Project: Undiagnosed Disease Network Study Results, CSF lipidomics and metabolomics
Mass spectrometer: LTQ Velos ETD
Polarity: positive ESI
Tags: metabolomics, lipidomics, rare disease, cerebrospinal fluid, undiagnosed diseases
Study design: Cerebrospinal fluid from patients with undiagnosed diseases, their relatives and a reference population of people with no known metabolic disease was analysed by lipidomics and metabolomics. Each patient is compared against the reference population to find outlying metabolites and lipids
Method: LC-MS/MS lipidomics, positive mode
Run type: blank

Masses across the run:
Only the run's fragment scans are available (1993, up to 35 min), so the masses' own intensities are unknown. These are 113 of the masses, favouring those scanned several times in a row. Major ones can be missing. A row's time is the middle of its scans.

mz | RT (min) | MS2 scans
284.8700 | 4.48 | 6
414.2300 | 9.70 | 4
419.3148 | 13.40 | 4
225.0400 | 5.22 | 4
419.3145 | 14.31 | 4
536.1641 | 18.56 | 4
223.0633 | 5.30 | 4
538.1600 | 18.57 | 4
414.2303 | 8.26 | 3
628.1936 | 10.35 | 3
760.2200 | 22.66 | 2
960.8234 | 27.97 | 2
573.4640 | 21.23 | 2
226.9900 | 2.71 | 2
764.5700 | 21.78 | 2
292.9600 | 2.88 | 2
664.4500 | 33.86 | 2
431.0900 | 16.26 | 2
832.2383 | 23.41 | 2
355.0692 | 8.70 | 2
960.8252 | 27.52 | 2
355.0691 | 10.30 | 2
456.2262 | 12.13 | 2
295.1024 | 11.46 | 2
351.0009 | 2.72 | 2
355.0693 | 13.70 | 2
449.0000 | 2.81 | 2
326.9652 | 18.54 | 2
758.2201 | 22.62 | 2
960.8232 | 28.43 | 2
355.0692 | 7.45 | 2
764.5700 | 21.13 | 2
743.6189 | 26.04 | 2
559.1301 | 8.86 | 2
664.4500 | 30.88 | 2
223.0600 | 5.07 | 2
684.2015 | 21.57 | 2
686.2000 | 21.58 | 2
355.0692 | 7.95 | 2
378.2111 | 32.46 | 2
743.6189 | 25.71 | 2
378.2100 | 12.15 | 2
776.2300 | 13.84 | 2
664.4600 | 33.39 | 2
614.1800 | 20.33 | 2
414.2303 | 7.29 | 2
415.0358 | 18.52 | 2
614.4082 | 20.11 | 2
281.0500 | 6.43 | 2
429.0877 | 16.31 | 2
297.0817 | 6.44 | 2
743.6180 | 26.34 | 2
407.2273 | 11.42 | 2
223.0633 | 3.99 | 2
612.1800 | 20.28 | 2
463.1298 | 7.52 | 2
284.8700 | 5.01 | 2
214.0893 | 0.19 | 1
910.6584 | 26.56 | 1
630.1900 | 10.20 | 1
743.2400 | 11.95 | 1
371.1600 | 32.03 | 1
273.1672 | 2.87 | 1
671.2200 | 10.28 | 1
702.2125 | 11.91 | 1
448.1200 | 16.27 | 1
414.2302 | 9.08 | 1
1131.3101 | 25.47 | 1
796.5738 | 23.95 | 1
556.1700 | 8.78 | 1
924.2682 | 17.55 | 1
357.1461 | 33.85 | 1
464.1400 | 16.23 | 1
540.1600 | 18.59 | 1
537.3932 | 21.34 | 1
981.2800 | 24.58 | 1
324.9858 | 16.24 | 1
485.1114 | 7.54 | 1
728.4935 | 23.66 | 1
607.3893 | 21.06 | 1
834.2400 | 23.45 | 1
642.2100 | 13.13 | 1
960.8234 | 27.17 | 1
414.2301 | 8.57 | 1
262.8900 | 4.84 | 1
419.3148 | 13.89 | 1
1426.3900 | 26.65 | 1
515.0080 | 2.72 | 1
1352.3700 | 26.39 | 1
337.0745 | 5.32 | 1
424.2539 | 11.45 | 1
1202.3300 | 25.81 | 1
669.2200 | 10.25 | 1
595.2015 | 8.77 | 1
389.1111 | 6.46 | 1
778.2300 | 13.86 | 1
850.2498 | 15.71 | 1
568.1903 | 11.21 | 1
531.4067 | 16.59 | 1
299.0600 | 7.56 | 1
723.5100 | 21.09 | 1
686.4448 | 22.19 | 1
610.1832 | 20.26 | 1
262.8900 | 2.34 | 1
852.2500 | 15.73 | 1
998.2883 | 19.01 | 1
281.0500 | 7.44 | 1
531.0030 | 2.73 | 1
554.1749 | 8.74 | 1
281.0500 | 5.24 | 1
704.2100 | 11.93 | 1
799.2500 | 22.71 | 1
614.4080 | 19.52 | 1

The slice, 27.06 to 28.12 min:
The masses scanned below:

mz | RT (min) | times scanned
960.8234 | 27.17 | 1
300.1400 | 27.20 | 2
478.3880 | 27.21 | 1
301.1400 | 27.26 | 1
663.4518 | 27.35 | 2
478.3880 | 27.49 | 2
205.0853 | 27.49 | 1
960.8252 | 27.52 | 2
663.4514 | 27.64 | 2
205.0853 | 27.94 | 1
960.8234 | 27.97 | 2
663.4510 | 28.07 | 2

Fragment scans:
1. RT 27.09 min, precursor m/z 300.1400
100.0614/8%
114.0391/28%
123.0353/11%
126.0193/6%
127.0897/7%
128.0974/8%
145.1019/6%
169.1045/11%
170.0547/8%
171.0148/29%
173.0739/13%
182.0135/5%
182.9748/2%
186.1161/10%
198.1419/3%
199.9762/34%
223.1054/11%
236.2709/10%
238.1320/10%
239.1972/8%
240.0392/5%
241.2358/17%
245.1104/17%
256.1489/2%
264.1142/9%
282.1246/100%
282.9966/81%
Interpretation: By mass alone: 145.1019 C11H13+, 126.0193 C5H4NO3+.

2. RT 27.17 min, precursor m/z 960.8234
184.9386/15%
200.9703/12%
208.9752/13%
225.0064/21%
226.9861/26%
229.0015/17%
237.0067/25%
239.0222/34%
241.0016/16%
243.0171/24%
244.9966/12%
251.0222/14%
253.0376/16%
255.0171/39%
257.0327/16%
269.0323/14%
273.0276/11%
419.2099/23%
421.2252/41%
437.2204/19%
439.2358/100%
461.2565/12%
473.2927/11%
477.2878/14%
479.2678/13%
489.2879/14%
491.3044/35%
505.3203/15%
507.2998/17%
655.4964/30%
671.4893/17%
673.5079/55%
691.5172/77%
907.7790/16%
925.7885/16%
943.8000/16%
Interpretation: Neutral losses: NH3 to 943.8000, H2O + NH3 to 925.7885.

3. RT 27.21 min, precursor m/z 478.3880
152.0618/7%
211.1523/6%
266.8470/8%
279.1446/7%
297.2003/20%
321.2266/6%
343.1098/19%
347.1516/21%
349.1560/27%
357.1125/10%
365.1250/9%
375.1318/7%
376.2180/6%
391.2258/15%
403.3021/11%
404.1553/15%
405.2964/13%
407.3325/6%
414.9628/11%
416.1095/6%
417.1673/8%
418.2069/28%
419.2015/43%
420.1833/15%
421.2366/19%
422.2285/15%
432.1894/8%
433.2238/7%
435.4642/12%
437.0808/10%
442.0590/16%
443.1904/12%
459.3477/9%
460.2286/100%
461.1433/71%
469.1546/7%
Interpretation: Best ion formula, uncertain: C29H52NO4+. A better scan would help confirm this. Some main peaks are unassigned, so the spectrum may be mixed.

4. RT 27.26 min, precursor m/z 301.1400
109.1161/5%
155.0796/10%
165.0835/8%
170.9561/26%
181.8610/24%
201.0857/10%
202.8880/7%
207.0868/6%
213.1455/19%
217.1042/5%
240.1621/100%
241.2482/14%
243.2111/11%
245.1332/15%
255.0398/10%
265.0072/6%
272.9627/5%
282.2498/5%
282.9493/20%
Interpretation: Best ion formula, uncertain: C16H22NaO4+. A better scan would help confirm this.

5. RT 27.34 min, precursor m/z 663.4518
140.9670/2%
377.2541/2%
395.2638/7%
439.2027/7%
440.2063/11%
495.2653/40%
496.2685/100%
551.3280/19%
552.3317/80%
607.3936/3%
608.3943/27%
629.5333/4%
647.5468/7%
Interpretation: [M+H]+ of C42H63O4P, probably Tris(2,4-di-tert-butylphenyl)phosphate, CC(C)(C)c1ccc(OP(=O)(Oc2ccc(C(C)(C)C)cc2C(C)(C)C)Oc2ccc(C(C)(C)C)cc2C(C)(C)C)c(C(C)(C)C)c1.

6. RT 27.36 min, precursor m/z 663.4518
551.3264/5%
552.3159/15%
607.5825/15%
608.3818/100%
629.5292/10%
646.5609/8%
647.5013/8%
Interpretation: The ion is C42H64O4P+. A better scan would help confirm this. Some main peaks are unassigned, so the spectrum may be mixed.

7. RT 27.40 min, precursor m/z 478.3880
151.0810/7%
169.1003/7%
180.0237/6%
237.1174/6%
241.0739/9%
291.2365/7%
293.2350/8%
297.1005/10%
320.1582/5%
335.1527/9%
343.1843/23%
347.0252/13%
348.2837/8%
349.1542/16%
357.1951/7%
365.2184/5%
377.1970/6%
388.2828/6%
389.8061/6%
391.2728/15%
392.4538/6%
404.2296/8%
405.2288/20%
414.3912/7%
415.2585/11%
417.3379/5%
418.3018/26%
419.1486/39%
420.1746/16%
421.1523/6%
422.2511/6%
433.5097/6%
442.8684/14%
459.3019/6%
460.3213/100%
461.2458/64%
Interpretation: Best ion formula, uncertain: C29H52NO4+. A better scan would help confirm this. Some main peaks are unassigned, so the spectrum may be mixed.

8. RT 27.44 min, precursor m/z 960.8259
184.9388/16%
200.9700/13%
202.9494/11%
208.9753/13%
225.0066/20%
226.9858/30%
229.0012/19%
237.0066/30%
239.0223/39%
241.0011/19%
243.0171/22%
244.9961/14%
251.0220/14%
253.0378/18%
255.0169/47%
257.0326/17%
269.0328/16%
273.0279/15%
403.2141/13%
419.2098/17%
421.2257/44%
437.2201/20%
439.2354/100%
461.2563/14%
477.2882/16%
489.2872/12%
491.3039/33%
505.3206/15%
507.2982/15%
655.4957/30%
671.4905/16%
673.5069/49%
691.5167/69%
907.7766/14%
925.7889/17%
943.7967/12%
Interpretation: Neutral losses: NH3 to 943.7967, H2O + NH3 to 925.7889.

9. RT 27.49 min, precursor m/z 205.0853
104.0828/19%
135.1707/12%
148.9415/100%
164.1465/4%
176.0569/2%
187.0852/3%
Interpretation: Best ion formula, uncertain: C12H13O3+. A better scan would help confirm this. Some main peaks are unassigned, so the spectrum may be mixed.

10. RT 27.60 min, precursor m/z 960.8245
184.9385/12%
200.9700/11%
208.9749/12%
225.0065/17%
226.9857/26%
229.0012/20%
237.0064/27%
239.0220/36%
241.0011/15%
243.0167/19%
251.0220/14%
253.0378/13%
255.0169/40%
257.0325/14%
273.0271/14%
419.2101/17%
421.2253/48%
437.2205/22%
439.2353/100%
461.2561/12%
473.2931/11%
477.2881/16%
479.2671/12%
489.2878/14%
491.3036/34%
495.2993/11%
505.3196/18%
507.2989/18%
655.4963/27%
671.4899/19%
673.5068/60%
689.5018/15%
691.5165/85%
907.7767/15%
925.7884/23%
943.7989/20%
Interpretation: Neutral losses: NH3 to 943.7989, H2O + NH3 to 925.7884.

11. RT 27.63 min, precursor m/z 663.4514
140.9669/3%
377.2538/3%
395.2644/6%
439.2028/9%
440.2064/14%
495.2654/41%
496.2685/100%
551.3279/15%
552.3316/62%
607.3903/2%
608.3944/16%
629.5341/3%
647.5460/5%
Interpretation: [M+H]+ of C42H63O4P, probably Tris(2,4-di-tert-butylphenyl)phosphate, CC(C)(C)c1ccc(OP(=O)(Oc2ccc(C(C)(C)C)cc2C(C)(C)C)Oc2ccc(C(C)(C)C)cc2C(C)(C)C)c(C(C)(C)C)c1.

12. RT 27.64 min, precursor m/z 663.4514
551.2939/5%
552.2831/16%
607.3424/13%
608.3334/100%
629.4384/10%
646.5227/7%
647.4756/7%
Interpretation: The ion is C42H64O4P+. A better scan would help confirm this. Some main peaks are unassigned, so the spectrum may be mixed.

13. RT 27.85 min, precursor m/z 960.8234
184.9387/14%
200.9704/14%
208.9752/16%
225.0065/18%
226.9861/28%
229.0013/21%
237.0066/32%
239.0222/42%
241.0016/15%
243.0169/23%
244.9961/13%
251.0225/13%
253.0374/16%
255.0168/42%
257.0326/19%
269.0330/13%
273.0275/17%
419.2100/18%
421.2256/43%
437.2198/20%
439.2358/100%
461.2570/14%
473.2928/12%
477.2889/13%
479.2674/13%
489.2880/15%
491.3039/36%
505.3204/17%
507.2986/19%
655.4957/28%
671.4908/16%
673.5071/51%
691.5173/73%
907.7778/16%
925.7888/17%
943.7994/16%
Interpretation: Neutral losses: NH3 to 943.7994, H2O + NH3 to 925.7888.

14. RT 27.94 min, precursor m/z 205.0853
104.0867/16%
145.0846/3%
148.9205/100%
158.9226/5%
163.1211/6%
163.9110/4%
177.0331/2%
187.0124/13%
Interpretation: Best ion formula, uncertain: C12H13O3+. A better scan would help confirm this. Some main peaks are unassigned, so the spectrum may be mixed.

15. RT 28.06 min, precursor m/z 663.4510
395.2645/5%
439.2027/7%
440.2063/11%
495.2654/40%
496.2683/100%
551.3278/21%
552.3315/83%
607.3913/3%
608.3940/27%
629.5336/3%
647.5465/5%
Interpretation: [M+H]+ of C42H63O4P, probably Tris(2,4-di-tert-butylphenyl)phosphate, CC(C)(C)c1ccc(OP(=O)(Oc2ccc(C(C)(C)C)cc2C(C)(C)C)Oc2ccc(C(C)(C)C)cc2C(C)(C)C)c(C(C)(C)C)c1.

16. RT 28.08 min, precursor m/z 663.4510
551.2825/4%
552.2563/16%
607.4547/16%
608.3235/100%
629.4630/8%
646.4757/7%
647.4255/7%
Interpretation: The ion is C42H64O4P+. A better scan would help confirm this. Some main peaks are unassigned, so the spectrum may be mixed.

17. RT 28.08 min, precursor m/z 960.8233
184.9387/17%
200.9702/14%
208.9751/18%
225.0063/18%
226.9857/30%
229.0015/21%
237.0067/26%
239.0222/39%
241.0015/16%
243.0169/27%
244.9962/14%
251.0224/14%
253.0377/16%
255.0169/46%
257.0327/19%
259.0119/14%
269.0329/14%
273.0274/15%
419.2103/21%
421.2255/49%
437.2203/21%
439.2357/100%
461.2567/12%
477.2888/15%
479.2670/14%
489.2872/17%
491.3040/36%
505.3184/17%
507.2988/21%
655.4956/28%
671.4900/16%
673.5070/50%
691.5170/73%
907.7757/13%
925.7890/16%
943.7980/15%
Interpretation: Neutral losses: NH3 to 943.7980, H2O + NH3 to 925.7890.

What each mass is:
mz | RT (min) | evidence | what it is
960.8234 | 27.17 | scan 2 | unassigned
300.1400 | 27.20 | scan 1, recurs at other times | unassigned (perhaps background, or a peak's tail)
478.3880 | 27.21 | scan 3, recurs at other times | tentatively C29H52NO4+ (the spectrum may be mixed) (perhaps background, or a peak's tail)
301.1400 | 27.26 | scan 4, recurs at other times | tentatively C16H22NaO4+ (perhaps background, or a peak's tail)
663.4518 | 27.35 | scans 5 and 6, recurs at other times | likely Tris(2,4-di-tert-butylphenyl)phosphate, C42H63O4P [M+H]+, usually a lab contaminant (perhaps background, or a peak's tail)
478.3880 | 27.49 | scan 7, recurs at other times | tentatively C29H52NO4+ (the spectrum may be mixed) (perhaps background, or a peak's tail)
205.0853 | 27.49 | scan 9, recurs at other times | tentatively C12H13O3+ (the spectrum may be mixed) (perhaps background, or a peak's tail)
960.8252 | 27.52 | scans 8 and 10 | unassigned
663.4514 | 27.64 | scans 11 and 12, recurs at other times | likely Tris(2,4-di-tert-butylphenyl)phosphate, C42H63O4P [M+H]+, usually a lab contaminant (perhaps background, or a peak's tail)
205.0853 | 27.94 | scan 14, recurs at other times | tentatively C12H13O3+ (the spectrum may be mixed) (perhaps background, or a peak's tail)
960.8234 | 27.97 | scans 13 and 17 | unassigned
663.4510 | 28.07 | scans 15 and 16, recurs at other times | likely Tris(2,4-di-tert-butylphenyl)phosphate, C42H63O4P [M+H]+, usually a lab contaminant (perhaps background, or a peak's tail)